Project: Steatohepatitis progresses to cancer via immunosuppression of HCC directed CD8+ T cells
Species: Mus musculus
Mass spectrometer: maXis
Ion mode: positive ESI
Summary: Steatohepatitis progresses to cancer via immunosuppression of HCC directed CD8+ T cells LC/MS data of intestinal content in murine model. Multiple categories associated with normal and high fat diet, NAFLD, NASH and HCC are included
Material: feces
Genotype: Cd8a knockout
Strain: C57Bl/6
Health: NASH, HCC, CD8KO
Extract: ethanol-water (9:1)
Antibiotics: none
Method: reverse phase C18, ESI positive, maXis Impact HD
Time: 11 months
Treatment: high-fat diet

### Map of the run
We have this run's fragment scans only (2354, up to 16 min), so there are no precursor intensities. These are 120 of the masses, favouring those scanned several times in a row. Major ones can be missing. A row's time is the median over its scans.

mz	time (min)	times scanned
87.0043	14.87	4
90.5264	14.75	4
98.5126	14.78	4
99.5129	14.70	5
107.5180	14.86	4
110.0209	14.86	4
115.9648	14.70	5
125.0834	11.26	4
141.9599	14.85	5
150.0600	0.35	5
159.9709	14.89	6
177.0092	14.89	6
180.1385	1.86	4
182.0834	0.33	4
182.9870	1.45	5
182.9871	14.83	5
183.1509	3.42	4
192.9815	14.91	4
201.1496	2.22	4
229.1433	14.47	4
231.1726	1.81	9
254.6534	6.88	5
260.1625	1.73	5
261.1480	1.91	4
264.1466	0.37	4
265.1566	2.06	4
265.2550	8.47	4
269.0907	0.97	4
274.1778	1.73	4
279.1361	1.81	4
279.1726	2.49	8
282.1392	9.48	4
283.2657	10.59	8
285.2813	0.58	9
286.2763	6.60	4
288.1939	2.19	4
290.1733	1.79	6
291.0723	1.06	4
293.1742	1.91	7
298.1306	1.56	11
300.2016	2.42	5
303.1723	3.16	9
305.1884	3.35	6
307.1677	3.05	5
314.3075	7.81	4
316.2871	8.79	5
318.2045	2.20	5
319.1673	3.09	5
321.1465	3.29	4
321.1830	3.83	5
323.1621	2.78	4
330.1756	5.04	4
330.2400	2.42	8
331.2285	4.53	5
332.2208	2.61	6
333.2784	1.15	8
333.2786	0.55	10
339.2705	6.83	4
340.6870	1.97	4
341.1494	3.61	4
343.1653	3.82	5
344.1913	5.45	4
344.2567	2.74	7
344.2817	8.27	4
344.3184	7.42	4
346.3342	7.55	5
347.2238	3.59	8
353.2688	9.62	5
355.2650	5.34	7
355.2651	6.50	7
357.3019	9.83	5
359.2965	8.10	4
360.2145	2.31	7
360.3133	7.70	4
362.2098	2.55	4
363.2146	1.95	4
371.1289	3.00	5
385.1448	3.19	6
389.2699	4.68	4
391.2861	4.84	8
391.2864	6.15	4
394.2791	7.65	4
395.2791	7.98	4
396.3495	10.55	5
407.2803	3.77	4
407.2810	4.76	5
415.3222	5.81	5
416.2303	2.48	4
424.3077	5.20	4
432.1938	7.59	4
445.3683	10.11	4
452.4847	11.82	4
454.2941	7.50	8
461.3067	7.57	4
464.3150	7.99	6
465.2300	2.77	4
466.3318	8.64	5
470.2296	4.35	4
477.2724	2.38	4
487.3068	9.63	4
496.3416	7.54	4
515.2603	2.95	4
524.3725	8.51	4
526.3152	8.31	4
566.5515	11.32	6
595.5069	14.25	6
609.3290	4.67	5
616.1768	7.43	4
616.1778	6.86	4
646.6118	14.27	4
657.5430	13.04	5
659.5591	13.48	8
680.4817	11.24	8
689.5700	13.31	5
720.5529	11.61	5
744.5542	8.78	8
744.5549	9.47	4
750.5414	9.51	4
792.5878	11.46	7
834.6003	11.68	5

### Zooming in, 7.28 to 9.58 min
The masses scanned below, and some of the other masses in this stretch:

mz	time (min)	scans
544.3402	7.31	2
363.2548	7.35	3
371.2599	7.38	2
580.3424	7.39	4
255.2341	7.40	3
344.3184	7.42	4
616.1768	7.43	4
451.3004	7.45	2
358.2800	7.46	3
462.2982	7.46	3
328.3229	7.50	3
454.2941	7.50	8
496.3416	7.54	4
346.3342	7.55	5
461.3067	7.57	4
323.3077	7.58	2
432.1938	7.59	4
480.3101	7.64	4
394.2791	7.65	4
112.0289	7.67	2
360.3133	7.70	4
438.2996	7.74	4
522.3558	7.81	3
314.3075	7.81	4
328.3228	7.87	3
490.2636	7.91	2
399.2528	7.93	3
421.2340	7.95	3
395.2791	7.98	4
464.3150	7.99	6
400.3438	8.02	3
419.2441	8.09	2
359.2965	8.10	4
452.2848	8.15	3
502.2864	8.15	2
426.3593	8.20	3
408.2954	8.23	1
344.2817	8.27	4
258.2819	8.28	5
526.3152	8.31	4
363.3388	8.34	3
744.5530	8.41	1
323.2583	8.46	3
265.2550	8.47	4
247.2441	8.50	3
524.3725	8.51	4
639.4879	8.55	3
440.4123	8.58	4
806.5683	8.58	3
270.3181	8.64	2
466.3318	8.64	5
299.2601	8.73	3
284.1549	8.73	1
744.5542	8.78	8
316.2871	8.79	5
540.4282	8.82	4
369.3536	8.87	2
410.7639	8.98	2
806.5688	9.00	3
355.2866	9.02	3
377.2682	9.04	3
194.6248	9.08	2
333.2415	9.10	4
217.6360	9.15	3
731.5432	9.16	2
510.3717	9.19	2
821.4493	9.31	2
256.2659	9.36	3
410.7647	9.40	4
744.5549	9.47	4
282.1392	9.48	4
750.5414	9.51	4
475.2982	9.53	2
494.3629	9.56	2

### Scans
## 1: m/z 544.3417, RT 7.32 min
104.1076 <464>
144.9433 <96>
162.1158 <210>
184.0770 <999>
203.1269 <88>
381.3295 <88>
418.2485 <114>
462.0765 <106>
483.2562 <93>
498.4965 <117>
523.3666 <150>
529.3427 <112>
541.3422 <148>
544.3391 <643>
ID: Likely formula C28H50NO7P ([M+H]+, ion C28H51NO7P+). Likely class: Glycerophospholipids.
Peaks: 544.3391 = precursor; 203.1269 = C10H19O4+; 184.0770 = C12H10NO+; 104.1076 = C5H14NO+

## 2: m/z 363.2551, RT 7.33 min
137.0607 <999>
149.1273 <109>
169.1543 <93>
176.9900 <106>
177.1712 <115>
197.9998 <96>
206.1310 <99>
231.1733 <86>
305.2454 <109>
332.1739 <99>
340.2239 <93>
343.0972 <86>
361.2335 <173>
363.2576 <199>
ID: The ion is C22H35O4+. A better scan would help confirm this.
Peaks: 305.2454 = C20H33O2+ (C2H2O2 lost); 231.1733 = C16H23O+; 137.0607 = C8H9O2+

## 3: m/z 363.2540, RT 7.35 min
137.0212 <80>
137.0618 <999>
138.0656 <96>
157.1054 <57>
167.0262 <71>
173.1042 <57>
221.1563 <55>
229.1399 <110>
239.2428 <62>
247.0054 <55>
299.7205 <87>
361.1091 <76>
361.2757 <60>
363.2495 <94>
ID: The ion is C22H35O4+. A better scan would help confirm this. Some main peaks are unassigned, so the spectrum may be mixed.

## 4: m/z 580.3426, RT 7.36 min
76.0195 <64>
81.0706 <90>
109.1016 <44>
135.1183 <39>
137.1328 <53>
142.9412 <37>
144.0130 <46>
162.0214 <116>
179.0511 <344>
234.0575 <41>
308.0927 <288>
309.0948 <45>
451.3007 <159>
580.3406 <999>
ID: [M+H]+ of C30H49N3O6S; a weak lead is CC(C)=CCCC(C)=CCCC(C)=CCCC(C)=CCSCC(NC(=O)CCC(N)C(=O)O)C(=O)NCC(=O)O or something close to it. Likely class: Carboxylic acids and derivatives.
Peaks: 580.3406 = precursor; 451.3007 = C25H43N2O3S+; 234.0575 = C12H12NO2S+; 162.0214 = C5H8NO3S+; 144.0130 = C5H6NO2S+; 137.1328 = C10H17+; 135.1183 = C10H15+; 109.1016 = C8H13+; 81.0706 = C6H9+

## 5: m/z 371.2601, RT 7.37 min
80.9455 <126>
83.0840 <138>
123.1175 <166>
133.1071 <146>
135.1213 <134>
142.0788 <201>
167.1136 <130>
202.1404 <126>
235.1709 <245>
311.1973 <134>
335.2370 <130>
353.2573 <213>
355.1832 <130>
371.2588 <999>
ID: The ion is C24H35O3+. A better scan would help confirm this.

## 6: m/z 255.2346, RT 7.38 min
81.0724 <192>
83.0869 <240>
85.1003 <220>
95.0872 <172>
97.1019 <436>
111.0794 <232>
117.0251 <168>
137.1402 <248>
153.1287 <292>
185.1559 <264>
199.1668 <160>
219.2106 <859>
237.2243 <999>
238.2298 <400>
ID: The ion is C16H31O2+. A better scan would help confirm this.

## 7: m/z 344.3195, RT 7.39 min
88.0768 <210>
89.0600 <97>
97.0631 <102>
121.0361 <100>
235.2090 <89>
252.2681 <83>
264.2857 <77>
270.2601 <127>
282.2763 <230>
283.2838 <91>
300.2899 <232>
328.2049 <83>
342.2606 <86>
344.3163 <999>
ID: The ion is C20H42NO3+. A better scan would help confirm this.

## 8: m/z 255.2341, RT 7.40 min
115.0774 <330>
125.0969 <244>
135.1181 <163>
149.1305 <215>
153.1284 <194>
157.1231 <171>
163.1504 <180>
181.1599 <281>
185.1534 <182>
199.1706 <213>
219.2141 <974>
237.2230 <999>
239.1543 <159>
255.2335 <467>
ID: The ion is C16H31O2+.
Peaks: 255.2335 = precursor; 237.2230 = C16H29O+ (H2O lost); 199.1706 = C12H23O2+ (C4H8 lost); 185.1534 = C11H21O2+ (C5H10 lost); 181.1599 = C12H21O+ (C4H10O lost); 157.1231 = C9H17O2+ (C7H14 lost); 153.1284 = C10H17O+; 135.1181 = C10H15+; 125.0969 = C8H13O+
Possible structures for C16H30O2 [M+H]+ (probability): 5-hexadecanolide, CCCCCCCCCCCC1CCCC(=O)O1, p=0.14; something else, p=0.86

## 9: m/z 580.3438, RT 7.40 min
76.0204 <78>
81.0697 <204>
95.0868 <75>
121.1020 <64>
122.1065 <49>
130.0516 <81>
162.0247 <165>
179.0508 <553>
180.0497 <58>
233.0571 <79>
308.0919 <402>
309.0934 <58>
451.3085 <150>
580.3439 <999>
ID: [M+H]+ of C30H49N3O6S; a weak lead is CC(C)=CCCC(C)=CCCC(C)=CCCC(C)=CCSCC(NC(=O)CCC(N)C(=O)O)C(=O)NCC(=O)O or something close to it. Likely class: Carboxylic acids and derivatives.
Peaks: 580.3439 = precursor; 180.0497 = C5H10NO6+; 121.1020 = C9H13+; 95.0868 = C7H11+; 81.0697 = C6H9+; 76.0204 = C2H6NS+

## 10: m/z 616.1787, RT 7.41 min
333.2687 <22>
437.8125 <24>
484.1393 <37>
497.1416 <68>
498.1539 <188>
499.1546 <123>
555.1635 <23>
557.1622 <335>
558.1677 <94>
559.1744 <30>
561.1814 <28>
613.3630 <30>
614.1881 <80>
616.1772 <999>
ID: Mass differences fit C5H8O4 to 484.1393. No confident formula. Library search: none.

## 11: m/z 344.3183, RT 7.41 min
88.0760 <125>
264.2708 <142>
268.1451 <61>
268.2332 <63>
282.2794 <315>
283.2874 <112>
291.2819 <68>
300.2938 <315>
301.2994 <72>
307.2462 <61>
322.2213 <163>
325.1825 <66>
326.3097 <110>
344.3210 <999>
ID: Mass differences fit H2O to 326.3097. Small ions: 88.0760 C4H10NO+. No confident formula. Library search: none.

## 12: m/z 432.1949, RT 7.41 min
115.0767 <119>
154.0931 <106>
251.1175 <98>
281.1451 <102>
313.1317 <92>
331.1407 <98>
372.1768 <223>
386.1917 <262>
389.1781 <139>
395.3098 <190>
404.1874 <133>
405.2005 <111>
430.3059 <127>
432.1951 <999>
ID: Mass differences fit CH2O2 to 386.1917, C2H4O2 to 372.1768. Small ions: 115.0767 C6H11O2+. No confident formula. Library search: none.

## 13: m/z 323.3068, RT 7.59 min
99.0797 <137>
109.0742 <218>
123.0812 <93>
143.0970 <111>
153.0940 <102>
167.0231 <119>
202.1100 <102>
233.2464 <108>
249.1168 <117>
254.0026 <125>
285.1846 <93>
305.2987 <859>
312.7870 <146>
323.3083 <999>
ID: Ion formula probably C20H39N2O+. A better scan would help confirm this.

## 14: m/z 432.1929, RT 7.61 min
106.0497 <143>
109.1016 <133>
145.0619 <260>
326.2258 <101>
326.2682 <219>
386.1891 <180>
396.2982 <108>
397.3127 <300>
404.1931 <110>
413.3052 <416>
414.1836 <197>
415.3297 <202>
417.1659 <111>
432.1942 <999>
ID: Mass differences fit H2O to 414.1836, CH2O2 to 386.1891. Small ions: 109.1016 C8H13+, 106.0497 C3H8NO3+. No confident formula. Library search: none.

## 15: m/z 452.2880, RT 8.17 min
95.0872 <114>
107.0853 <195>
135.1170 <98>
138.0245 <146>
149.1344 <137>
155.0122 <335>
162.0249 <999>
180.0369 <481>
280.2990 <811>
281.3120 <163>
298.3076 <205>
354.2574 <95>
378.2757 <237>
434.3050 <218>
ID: Ion formula probably C25H42NO4S+. A better scan would help confirm this.

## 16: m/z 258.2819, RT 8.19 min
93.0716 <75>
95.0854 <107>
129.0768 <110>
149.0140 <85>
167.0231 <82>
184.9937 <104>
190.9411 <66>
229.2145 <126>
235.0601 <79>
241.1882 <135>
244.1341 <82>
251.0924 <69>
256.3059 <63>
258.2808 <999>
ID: Ion formula probably C16H36NO+. A better scan would help confirm this.

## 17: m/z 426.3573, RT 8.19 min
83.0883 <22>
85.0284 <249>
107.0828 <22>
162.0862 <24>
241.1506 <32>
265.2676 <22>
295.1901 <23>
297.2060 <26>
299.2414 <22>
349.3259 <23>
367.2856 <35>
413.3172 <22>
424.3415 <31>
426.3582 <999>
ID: The ion is C25H48NO4+. Likely class: Fatty Acyls.
Peaks: 426.3582 = precursor; 367.2856 = C22H39O4+ (C3H9N lost); 297.2060 = C17H29O4+; 85.0284 = C4H5O2+

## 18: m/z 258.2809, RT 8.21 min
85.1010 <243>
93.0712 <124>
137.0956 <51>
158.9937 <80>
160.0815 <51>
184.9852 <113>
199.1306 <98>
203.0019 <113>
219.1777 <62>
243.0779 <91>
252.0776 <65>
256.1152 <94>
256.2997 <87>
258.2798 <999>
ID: Ion formula probably C16H36NO+. A better scan would help confirm this.

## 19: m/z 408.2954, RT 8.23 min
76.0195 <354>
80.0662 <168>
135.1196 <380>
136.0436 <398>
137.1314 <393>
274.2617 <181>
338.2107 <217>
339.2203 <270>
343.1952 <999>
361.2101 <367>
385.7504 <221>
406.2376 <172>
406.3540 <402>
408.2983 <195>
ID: Ion formula probably C24H42NO2S+. A better scan would help confirm this. Some main peaks are unassigned, so the spectrum may be mixed.

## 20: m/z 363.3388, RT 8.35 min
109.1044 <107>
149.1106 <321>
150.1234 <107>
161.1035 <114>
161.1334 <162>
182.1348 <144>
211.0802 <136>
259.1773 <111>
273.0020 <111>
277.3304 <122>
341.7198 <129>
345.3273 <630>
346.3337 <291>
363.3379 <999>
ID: Ion formula probably C23H43N2O+. A better scan would help confirm this.

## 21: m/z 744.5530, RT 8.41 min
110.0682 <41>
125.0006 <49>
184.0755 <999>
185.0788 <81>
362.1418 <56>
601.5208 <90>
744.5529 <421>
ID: The ion is C41H79NO8P+. Likely class: Glycerophospholipids.
Peaks: 744.5529 = precursor; 601.5208 = C39H69O4+; 184.0755 = C12H10NO+; 125.0006 = C2H6O4P+

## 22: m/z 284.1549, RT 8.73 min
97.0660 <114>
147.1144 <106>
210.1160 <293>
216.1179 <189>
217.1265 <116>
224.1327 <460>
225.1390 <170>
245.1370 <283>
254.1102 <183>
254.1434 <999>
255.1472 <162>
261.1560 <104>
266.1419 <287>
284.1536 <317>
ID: Mass differences fit CH2O to 254.1434, C2H4O2 to 224.1327. No confident formula. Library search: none.

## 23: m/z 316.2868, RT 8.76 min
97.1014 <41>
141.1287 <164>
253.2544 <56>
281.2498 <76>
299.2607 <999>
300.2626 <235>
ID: Likely formula C18H34O3 ([M+NH4]+, ion C18H38NO3+). Likely class: Fatty Acyls.
Peaks: 299.2607 = C18H35O3+ (NH3 lost); 281.2498 = C18H33O2+ (H2O + NH3 lost); 253.2544 = C17H33O+ (CH5NO2 lost); 141.1287 = C9H17O+; 97.1014 = C7H13+
Possible structures for C18H34O3 [M+NH4]+ (probability): 10-Oxooctadecanoic acid, CCCCCCCCC(=O)CCCCCCCCC(=O)O, p=0.28; FA 18:1+1O, CCCCCCCCC1OC1CCCCCCCC(=O)O, p=0.05; something else, p=0.67

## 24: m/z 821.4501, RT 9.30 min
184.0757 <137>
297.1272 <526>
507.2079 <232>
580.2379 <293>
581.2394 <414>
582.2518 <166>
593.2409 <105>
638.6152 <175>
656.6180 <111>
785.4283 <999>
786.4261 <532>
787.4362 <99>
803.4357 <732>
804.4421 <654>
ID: Mass differences fit H2O to 803.4357, 2 H2O to 785.4283. No confident formula. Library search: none.

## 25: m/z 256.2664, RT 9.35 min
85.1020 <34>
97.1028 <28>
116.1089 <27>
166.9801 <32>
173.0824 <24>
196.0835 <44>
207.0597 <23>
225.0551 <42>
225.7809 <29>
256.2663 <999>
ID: Ion formula probably C16H34NO+. A better scan would help confirm this.

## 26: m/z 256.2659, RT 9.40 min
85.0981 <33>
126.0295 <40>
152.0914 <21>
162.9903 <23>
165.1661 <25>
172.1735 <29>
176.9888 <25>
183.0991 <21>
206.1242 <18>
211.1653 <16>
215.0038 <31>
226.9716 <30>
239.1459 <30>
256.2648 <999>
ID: Ion formula probably C16H34NO+. A better scan would help confirm this.

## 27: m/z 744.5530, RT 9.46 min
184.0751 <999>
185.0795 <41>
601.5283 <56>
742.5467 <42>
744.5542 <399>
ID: The ion is C41H79NO8P+. Likely class: Glycerophospholipids.
Peaks: 744.5542 = precursor; 601.5283 = C36H74O4P+

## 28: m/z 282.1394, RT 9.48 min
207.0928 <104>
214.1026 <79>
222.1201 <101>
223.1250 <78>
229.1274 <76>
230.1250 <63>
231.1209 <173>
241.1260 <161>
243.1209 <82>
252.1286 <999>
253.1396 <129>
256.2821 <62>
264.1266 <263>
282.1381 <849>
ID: Mass differences fit H2O to 264.1266, CH2O to 252.1286, C2H4O2 to 222.1201. No confident formula. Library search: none.

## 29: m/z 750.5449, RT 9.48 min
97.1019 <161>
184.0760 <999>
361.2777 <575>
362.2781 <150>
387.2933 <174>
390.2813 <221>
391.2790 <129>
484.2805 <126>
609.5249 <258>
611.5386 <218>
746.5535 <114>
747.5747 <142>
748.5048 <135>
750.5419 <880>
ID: Ion formula probably C43H77NO7P+. Likely class: Glycerophospholipids.
Peaks: 750.5419 = precursor; 611.5386 = C41H71O3+; 609.5249 = C41H69O3+; 484.2805 = C25H43NO6P+; 184.0760 = C12H10NO+; 97.1019 = C7H13+

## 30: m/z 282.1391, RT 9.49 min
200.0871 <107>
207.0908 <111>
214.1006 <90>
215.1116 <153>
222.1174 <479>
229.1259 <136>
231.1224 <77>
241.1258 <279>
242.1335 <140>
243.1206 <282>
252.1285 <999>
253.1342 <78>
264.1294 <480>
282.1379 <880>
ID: Mass differences fit H2O to 264.1294, CH2O to 252.1285, C2H4O2 to 222.1174. No confident formula. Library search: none.

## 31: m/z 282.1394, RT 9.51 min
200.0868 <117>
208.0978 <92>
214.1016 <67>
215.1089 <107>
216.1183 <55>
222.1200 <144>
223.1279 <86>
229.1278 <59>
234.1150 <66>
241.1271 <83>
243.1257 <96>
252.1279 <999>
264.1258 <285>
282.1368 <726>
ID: Mass differences fit CH2O to 252.1279, C2H4O2 to 222.1200. No confident formula. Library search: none.

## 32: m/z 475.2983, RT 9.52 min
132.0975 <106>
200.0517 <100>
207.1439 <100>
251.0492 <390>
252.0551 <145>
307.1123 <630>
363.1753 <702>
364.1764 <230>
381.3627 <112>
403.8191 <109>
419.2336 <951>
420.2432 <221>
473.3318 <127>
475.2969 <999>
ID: Ion formula probably C28H44O4P+. Likely class: Organic phosphoric acids and derivatives.
Peaks: 475.2969 = precursor; 419.2336 = C24H36O4P+ (C4H8 lost); 363.1753 = C20H28O4P+; 307.1123 = C16H20O4P+
Possible structures for C28H43O4P [M+H]+ (probability): CC(C)(C)CC(C)(C)c1ccc(OP(=O)(O)Oc2ccc(C(C)(C)CC(C)(C)C)cc2)cc1, p=0.07; bis(2,4-ditert-butylphenyl) hydrogen phosphate, CC(C)(C)c1ccc(OP(=O)(O)Oc2ccc(C(C)(C)C)cc2C(C)(C)C)c(C(C)(C)C)c1, p=0.04; something else, p=0.89

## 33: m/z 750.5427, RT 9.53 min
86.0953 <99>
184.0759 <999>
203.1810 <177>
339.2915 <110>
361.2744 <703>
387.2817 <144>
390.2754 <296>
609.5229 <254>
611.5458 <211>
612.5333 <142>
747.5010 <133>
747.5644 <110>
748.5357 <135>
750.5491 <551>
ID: Ion formula probably C43H77NO7P+. Likely class: Glycerophospholipids.
Peaks: 750.5491 = precursor; 612.5333 = C40H70NO3+; 609.5229 = C41H69O3+; 361.2744 = C23H37O3+; 339.2915 = C21H39O3+; 203.1810 = C15H23+; 184.0759 = C12H10NO+; 86.0953 = C5H12N+

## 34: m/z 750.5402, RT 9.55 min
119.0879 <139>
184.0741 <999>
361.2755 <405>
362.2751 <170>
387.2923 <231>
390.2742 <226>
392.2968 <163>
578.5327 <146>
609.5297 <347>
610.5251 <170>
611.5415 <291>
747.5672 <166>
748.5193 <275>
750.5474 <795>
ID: Ion formula probably C43H77NO7P+.
Peaks: 750.5474 = precursor; 611.5415 = C41H71O3+; 609.5297 = C41H69O3+; 390.2742 = C20H41NO4P+; 361.2755 = C23H37O3+

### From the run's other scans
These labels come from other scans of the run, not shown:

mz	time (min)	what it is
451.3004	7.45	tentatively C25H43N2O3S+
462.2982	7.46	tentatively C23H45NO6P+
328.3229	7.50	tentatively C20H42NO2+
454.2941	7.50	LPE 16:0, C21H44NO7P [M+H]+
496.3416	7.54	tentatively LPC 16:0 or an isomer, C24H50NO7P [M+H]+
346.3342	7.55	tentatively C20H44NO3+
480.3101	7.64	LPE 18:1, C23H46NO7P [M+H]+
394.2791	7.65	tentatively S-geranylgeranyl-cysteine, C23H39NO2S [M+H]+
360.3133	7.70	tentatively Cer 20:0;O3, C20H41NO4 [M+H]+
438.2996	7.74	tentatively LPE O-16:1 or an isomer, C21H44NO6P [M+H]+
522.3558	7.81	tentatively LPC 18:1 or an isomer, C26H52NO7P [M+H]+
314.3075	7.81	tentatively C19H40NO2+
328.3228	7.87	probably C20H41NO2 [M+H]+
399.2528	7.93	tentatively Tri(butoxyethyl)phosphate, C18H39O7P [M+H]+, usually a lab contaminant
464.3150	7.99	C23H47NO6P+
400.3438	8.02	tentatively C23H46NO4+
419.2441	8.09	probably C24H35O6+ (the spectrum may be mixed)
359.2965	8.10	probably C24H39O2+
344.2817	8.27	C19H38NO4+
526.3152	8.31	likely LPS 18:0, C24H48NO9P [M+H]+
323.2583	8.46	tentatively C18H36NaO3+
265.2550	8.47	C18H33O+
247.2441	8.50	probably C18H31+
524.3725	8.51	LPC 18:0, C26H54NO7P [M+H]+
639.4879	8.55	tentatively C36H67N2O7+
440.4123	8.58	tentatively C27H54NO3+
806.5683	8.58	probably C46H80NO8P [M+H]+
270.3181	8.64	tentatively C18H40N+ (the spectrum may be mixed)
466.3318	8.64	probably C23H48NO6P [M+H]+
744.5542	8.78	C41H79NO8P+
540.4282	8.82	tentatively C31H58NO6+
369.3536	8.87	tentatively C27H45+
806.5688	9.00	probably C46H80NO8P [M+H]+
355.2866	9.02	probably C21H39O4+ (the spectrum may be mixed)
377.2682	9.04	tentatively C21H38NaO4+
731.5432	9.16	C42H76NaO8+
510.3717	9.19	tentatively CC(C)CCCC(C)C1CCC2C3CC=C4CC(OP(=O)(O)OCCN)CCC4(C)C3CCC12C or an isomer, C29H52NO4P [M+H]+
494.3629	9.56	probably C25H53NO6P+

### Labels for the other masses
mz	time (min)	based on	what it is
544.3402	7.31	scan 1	probably C28H50NO7P [M+H]+
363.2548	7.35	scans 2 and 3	probably C22H35O4+
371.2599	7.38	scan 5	probably C24H35O3+
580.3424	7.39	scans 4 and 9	tentatively CC(C)=CCCC(C)=CCCC(C)=CCCC(C)=CCSCC(NC(=O)CCC(N)C(=O)O)C(=O)NCC(=O)O or an isomer, C30H49N3O6S [M+H]+
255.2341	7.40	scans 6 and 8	probably C16H31O2+
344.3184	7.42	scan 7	probably C20H42NO3+
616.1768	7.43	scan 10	unlabelled
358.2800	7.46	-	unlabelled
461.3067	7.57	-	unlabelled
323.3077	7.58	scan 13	tentatively C20H39N2O+
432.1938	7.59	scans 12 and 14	unlabelled
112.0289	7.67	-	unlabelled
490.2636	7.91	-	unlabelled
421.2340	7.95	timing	probably [M+Na]+ of the molecule that gives 399.2528 (tentatively Tri(butoxyethyl)phosphate), usually a lab contaminant
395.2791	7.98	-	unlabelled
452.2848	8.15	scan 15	tentatively C25H42NO4S+
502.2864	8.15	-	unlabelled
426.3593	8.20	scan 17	C25H48NO4+
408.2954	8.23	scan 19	tentatively C24H42NO2S+ (the spectrum may be mixed)
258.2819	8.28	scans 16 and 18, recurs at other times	tentatively C16H36NO+ (perhaps background, or a peak's tail)
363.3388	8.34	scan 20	tentatively C23H43N2O+
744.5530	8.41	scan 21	C41H79NO8P+
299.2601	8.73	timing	probably [M+H]+ of the molecule that gives 316.2871 (C18H34O3)
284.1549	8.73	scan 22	unlabelled
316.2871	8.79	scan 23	probably C18H34O3 [M+NH4]+
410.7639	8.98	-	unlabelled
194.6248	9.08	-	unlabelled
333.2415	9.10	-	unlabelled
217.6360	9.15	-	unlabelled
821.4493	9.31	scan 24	unlabelled
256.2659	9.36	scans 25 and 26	tentatively C16H34NO+
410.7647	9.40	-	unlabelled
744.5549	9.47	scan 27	C41H79NO8P+
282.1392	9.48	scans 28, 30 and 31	unlabelled
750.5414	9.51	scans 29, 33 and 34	tentatively C43H77NO7P+
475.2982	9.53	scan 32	tentatively C28H44O4P+

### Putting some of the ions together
- At 7.93 min, 2 masses probably come from one molecule, tentatively Tri(butoxyethyl)phosphate (C18H39O7P), usually a lab contaminant: 399.2528 [M+H]+ and 421.2340 [M+Na]+.
- At 8.79 min, 2 masses probably come from one molecule, C18H34O3: 316.2871 [M+NH4]+ and 299.2601 [M+H]+.